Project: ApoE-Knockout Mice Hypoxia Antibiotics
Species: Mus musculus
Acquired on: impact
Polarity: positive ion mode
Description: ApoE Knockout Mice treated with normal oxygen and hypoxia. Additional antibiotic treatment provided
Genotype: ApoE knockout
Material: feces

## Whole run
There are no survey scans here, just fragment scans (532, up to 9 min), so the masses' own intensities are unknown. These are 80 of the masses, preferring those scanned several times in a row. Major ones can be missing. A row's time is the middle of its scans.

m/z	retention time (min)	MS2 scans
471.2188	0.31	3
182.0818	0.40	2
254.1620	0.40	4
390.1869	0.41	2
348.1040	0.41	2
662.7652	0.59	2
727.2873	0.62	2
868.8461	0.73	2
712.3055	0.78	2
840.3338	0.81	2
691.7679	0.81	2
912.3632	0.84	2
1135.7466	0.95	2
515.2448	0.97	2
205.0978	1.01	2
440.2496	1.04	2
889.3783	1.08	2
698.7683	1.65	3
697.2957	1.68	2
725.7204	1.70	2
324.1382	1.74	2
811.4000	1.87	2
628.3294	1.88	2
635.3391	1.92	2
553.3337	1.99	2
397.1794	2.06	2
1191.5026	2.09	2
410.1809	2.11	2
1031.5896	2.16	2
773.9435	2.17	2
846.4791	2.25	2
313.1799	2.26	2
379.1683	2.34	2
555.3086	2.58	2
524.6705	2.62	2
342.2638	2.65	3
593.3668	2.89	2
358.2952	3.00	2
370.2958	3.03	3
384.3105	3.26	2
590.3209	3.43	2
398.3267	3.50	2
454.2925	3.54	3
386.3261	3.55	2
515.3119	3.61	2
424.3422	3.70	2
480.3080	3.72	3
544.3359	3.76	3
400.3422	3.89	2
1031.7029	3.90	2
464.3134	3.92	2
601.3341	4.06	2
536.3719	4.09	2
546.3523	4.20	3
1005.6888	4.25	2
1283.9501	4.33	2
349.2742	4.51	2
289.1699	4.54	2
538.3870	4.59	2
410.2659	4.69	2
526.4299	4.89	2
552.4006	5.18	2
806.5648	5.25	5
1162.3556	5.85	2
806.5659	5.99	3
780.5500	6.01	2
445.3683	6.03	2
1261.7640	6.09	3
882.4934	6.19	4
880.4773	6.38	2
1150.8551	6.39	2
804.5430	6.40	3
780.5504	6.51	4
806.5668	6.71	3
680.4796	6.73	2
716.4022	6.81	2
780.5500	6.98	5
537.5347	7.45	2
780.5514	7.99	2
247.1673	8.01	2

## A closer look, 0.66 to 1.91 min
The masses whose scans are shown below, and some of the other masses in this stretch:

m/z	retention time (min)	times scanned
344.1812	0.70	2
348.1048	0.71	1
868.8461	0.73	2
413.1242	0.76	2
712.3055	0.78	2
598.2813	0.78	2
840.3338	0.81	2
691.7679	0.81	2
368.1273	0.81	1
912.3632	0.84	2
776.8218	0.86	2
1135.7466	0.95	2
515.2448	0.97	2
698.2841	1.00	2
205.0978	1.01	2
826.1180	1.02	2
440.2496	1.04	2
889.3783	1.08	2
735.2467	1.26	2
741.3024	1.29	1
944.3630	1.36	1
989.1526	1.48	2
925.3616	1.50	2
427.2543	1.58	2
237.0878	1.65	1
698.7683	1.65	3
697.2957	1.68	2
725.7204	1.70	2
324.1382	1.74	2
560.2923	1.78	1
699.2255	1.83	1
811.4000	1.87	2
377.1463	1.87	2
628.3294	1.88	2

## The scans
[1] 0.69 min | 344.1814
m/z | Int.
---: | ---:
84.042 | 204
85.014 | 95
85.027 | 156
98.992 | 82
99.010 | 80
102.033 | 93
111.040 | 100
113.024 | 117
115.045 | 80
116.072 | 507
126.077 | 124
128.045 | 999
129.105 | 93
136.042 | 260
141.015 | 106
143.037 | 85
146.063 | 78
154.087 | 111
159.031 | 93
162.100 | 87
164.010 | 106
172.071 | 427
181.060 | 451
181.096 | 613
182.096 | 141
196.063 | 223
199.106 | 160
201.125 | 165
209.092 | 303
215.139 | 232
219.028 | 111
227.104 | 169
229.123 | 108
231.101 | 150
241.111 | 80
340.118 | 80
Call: Ion formula probably C15H26N3O6+. This scan alone may not settle the call.
Chance of each structure for C15H25N3O6 [M+H]+:
- Glu-Val-Pro, CC(C)C(NC(=O)C(N)CCC(=O)O)C(=O)N1CCCC1C(=O)O 13%
- Glu-Pro-Val, CC(C)C(NC(=O)C1CCCN1C(=O)C(N)CCC(=O)O)C(=O)O 3%
- Asp-Ile-Pro, CCC(C)C(NC(=O)C(N)CC(=O)O)C(=O)N1CCCC1C(=O)O 3%
- something else 81%
Assigned peaks:
- m/z 231.101 C14H15O3+
- m/z 227.104 C13H13N3O+•
- m/z 215.139 C10H19N2O3+ loss of C5H7NO3
- m/z 209.092 C10H13N2O3+ loss of C5H13NO3
- m/z 201.125 C12H15N3+•
- m/z 196.063 C12H8N2O+•
- m/z 182.096 C13H12N+
- m/z 181.096 C9H13N2O2+ loss of C6H13NO4
- m/z 181.060 C8H9N2O3+ loss of C7H17NO3
- m/z 172.071 C6H10N3O3+ loss of C9H16O3
- m/z 154.087 C8H12NO2+ loss of C7H14N2O4
- m/z 128.045 C4H6N3O2+
- m/z 116.072 C5H10NO2+
- m/z 113.024 C5H5O3+
- m/z 102.033 C7H4N+

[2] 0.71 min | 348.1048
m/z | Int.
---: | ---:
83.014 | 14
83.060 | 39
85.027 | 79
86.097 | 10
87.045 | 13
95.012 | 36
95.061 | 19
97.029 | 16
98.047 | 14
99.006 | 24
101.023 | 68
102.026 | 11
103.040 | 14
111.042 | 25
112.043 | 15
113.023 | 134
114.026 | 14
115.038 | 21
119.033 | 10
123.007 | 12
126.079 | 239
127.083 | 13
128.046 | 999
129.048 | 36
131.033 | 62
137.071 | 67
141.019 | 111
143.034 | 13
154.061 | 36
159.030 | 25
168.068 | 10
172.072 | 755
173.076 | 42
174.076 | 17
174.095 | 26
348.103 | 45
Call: Likely Cc1ncc([N+](=O)[O-])n1CCOC1OC(C(=O)O)C(O)C(O)C1O or a close isomer (C12H17N3O9, [M+H]+).
Assigned peaks:
- m/z 348.103 precursor
- m/z 172.072 C6H10N3O3+ loss of C6H8O6
- m/z 141.019 C6H5O4+
- m/z 137.071 C7H9N2O+
- m/z 128.046 C4H6N3O2+
- m/z 113.023 C5H5O3+
- m/z 101.023 C4H5O3+

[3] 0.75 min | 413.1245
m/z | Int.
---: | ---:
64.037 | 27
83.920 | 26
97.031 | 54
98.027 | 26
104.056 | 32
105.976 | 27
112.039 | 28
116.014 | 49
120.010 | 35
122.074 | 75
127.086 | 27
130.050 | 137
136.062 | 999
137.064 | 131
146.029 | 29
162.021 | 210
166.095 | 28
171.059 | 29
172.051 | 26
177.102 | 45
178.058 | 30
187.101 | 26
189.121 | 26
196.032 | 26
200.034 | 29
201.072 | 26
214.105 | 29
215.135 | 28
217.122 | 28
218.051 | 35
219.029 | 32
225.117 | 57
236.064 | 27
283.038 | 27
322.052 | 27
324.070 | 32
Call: C15H21N6O6S+; most likely C15H20N6O6S as [M+H]+. No structure assigned. This scan alone may not settle the call.
Chance of each structure for C15H20N6O6S [M+H]+:
- CC(=O)NC(CSCC1OC(n2cnc3c(N)ncnc32)C(O)C1O)C(=O)O (in silico) 16%
- something else 84%
Assigned peaks:
- m/z 225.117 C10H17N4S+ loss of C5H4N2O6
- m/z 177.102 C10H13N2O+
- m/z 136.062 C5H6N5+
- m/z 130.050 C5H8NO3+
- m/z 122.074 C3H12N3S+

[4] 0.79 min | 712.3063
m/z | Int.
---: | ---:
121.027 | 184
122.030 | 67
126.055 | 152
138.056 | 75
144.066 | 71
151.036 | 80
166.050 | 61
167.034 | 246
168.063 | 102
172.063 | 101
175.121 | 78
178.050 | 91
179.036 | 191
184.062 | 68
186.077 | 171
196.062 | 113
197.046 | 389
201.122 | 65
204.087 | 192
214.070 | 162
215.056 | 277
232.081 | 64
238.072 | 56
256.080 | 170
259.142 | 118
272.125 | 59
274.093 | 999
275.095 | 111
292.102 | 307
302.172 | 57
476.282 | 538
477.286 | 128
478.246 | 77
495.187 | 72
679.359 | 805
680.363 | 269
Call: Fragments with one fitting formula: 144.066 C6H10NO3+, 138.056 C7H8NO2+, 126.055 C6H8NO2+.

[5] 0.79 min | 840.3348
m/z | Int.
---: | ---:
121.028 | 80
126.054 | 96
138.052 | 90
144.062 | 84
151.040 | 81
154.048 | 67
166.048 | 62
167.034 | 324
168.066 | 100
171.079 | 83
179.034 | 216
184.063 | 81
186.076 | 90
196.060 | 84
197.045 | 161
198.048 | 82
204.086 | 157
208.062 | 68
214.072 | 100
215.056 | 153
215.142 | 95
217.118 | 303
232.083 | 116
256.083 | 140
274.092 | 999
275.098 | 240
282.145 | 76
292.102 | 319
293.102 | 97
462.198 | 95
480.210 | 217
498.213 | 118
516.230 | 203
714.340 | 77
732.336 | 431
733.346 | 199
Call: Neutral losses: C12H20O10 to 516.230. Fragments with one fitting formula: 168.066 C8H10NO3+.

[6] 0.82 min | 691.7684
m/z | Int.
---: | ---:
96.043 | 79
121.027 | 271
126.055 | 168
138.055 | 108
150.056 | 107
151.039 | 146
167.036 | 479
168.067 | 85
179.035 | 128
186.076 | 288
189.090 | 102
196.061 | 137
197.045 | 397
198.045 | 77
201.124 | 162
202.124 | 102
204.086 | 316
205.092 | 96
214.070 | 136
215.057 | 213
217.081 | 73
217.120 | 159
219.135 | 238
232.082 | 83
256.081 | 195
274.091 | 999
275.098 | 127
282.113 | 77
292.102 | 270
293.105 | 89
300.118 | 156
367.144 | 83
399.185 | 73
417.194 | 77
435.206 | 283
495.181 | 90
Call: Fragments with one fitting formula: 126.055 C6H8NO2+.

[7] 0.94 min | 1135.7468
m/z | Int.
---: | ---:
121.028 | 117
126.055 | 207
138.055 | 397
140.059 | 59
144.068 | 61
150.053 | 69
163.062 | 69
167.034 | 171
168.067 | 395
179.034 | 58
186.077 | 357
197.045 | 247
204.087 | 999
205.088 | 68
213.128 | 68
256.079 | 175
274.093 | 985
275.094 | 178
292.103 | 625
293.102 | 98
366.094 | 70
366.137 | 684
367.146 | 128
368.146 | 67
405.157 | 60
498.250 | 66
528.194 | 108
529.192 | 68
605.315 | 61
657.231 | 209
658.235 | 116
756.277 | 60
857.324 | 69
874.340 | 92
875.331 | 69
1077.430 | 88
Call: Fragments with one fitting formula: 138.055 C7H8NO2+, 126.055 C6H8NO2+.

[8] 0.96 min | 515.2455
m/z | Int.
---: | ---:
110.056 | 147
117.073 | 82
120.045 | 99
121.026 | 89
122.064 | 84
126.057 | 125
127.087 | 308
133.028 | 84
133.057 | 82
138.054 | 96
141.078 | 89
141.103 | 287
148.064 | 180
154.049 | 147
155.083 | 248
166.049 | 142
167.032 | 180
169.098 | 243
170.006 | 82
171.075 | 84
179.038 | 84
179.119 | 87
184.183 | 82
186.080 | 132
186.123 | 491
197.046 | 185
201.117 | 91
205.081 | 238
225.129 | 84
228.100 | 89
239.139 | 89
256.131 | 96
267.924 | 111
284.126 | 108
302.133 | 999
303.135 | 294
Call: C21H35N6O9+; most likely C21H34N6O9 as [M+H]+. No structure assigned. Class: Carboxylic acids and derivatives. This scan alone may not settle the call.
Chance of each structure for C21H34N6O9 [M+H]+:
- CC(C)C(NC(=O)C(N)CC(N)=O)C(=O)N1CCCC1C(=O)NCC(=O)NC(CCC(=O)O)C(=O)O (in silico) 19%
- something else 81%
Assigned peaks:
- m/z 284.126 C14H20O6+•
- m/z 239.139 C12H19N2O3+
- m/z 186.123 C8H16N3O2+
- m/z 179.119 C10H15N2O+
- m/z 169.098 C8H13N2O2+
- m/z 166.049 C6H6N4O2+•
- m/z 154.049 C5H6N4O2+•
- m/z 148.064 C8H8N2O+•
- m/z 141.103 C7H13N2O+
- m/z 133.028 C8H5O2+
- m/z 127.087 C6H11N2O+

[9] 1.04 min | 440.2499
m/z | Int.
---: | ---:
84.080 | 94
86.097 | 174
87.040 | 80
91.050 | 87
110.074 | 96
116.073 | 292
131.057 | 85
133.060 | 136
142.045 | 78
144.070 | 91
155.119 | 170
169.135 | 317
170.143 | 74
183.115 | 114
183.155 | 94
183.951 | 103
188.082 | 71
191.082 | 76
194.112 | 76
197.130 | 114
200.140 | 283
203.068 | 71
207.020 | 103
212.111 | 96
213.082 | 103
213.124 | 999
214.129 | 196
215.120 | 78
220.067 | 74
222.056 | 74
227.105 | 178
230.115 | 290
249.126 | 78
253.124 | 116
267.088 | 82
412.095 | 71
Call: Fragments with one fitting formula: 86.097 C5H12N+, 84.080 C5H10N+. Often a marker: 86.097 (leucine or isoleucine immonium); isomers are possible.

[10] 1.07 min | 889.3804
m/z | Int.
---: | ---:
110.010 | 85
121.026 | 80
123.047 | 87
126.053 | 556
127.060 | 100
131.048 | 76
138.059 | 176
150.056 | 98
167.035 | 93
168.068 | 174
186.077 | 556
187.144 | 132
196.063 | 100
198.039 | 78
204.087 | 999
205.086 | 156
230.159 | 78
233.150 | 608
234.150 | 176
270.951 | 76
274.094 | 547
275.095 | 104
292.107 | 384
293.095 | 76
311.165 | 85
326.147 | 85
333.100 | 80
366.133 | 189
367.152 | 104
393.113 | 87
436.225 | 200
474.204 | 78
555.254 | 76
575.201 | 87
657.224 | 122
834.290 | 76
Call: Ion formula probably C35H61N4O22+.
Assigned peaks:
- m/z 657.224 C26H41O19+
- m/z 575.201 C18H39O20+
- m/z 555.254 C26H39N2O11+
- m/z 366.133 C21H20NO5+
- m/z 311.165 C20H23O3+
- m/z 292.107 C17H14N3O2+
- m/z 274.094 C14H14N2O4+•
- m/z 234.150 C14H20NO2+
- m/z 233.150 C10H21N2O4+
- m/z 205.086 C12H13O3+
- m/z 204.087 C8H14NO5+
- m/z 198.039 C8H8NO5+
- m/z 196.063 C12H8N2O+•
- m/z 187.144 C9H19N2O2+
- m/z 186.077 C8H12NO4+
- m/z 168.068 C11H8N2+•
- m/z 126.053 C4H6N4O+•

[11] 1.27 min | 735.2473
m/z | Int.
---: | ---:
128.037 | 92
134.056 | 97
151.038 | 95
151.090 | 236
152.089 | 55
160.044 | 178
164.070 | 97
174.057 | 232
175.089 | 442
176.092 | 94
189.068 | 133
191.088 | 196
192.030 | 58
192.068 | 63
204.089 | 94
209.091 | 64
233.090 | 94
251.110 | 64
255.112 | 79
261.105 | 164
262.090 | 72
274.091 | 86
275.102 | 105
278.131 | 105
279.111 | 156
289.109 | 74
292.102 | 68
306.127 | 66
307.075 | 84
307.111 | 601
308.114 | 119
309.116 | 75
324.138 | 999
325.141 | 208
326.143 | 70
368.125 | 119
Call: Ion formula probably C32H43N6O10S2+.
Assigned peaks:
- m/z 278.131 C14H20N3OS+
- m/z 274.091 C15H16NO2S+
- m/z 233.090 C8H17N4S2+
- m/z 204.089 C9H10N5O+
- m/z 164.070 C9H10NO2+
- m/z 160.044 C6H10NO2S+
- m/z 151.090 C5H15N2OS+
- m/z 151.038 C8H7O3+
- m/z 134.056 C3H8N3O3+

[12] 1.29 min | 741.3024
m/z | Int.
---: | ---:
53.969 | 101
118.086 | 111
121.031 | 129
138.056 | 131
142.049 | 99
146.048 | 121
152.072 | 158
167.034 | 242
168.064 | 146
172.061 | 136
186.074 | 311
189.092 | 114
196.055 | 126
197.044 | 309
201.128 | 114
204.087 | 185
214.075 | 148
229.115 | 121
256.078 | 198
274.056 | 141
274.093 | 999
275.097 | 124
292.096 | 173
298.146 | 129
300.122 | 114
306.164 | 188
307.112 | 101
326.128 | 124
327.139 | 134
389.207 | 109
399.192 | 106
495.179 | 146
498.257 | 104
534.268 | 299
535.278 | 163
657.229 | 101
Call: Fragments with one fitting formula: 142.049 C6H8NO3+, 118.086 C5H12NO2+.

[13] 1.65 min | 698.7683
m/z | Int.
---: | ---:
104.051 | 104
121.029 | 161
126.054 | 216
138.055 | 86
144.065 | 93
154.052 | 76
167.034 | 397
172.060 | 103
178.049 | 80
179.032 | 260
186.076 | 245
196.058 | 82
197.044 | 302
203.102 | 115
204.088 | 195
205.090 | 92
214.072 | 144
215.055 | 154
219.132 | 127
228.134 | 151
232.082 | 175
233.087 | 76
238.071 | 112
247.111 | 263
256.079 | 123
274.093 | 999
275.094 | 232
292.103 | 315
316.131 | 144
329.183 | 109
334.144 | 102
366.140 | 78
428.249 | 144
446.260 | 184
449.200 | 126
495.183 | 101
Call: Fragments with one fitting formula: 144.065 C6H10NO3+, 138.055 C7H8NO2+.

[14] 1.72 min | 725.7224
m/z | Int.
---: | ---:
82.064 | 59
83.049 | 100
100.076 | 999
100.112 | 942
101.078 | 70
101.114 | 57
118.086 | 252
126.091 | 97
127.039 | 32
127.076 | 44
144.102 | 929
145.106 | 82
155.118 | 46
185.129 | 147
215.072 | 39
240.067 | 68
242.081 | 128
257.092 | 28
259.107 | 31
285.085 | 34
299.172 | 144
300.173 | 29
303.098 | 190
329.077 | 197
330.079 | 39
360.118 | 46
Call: Fragments with one fitting formula: 144.102 C7H14NO2+, 126.091 C7H12NO+, 118.086 C5H12NO2+, 100.112 C6H14N+.

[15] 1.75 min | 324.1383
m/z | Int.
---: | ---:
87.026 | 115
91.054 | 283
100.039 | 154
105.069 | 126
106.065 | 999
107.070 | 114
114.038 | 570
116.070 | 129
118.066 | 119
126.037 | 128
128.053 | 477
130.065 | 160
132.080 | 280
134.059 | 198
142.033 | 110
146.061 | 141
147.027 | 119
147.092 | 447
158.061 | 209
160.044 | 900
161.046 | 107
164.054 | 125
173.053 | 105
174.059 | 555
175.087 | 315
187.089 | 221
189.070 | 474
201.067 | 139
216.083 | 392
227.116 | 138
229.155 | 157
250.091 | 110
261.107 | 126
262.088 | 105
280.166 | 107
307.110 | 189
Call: [M+H]+ of C15H21N3O3S, probably CC1(C)SC(CNC(=O)C(N)c2ccccc2)NC1C(=O)O.
Chance of each structure for C15H21N3O3S [M+H]+:
- CC1(C)SC(CNC(=O)C(N)c2ccccc2)NC1C(=O)O 77%
- something else 23%
Assigned peaks:
- m/z 307.110 C15H19N2O3S+ loss of NH3
- m/z 280.166 C14H22N3O3+ loss of CS
- m/z 261.107 C14H17N2OS+ loss of CH5NO2
- m/z 216.083 C13H14NS+ loss of C2H8N2O3
- m/z 201.067 C11H9N2O2+
- m/z 189.070 C7H13N2O2S+ from *NCC1NC(C(=O)O)C(C)(C)S1
- m/z 187.089 C8H15N2OS+ loss of C7H7NO2
- m/z 175.087 C10H11N2O+ loss of C5H11NO2S
- m/z 174.059 C7H12NO2S+ from *CC1NC(C(=O)O)C(C)(C)S1
- m/z 160.044 C6H10NO2S+ from *C1NC(C(=O)O)C(C)(C)S1
- m/z 158.061 C10H8NO+ loss of C5H14N2O2S
- m/z 147.092 C9H11N2+ loss of C6H11NO3S
- m/z 132.080 C9H10N+ loss of C6H12N2O3S
- m/z 130.065 C9H8N+ loss of C6H14N2O3S
- m/z 128.053 C6H10NS+ loss of C9H12N2O3
- m/z 126.037 C6H8NS+ loss of C9H14N2O3
- m/z 118.066 C8H8N+
- m/z 116.070 C5H10NO2+
- m/z 114.038 C5H8NS+
- m/z 106.065 C7H8N+ from *C(N)c1ccccc1
- m/z 105.069 C8H9+
- m/z 100.039 C4H6NO2+
- m/z 91.054 C7H7+ benzyl/tropylium
- m/z 87.026 C4H7S+

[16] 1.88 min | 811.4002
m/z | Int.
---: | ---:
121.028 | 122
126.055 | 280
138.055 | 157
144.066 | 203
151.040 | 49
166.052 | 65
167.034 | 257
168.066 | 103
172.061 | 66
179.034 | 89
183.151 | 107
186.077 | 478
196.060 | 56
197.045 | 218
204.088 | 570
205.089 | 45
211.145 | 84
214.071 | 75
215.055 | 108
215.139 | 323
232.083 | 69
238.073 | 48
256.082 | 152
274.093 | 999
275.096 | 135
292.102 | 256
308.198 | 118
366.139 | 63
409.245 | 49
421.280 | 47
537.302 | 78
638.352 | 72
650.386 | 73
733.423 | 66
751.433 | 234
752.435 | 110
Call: Fragments with one fitting formula: 168.066 C8H10NO3+, 144.066 C6H10NO3+, 138.055 C7H8NO2+.

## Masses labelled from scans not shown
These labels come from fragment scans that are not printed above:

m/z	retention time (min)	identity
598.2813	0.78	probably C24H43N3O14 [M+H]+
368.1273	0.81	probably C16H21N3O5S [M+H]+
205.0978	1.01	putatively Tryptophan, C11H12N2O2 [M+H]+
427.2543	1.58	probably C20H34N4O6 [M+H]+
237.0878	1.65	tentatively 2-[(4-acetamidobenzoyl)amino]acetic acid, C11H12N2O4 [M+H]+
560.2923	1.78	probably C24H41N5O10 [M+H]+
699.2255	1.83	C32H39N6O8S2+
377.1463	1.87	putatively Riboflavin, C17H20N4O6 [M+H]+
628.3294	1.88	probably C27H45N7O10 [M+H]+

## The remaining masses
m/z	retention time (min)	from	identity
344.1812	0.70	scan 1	tentatively C15H26N3O6+
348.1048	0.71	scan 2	likely Cc1ncc([N+](=O)[O-])n1CCOC1OC(C(=O)O)C(O)C(O)C1O or an isomer, C12H17N3O9 [M+H]+
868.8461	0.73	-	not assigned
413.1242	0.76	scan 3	probably C15H20N6O6S [M+H]+
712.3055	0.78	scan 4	not assigned
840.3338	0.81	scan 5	not assigned
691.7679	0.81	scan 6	not assigned
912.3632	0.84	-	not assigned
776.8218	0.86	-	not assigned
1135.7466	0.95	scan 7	not assigned
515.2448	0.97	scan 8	probably C21H34N6O9 [M+H]+
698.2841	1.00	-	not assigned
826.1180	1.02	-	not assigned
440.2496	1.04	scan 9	not assigned
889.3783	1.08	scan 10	tentatively C35H61N4O22+
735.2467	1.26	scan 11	tentatively C32H43N6O10S2+
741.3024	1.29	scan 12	not assigned
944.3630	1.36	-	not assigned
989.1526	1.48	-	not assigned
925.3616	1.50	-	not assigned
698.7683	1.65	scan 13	not assigned
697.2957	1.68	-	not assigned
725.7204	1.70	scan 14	not assigned
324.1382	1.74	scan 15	likely CC1(C)SC(CNC(=O)C(N)c2ccccc2)NC1C(=O)O, C15H21N3O3S [M+H]+
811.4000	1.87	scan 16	not assigned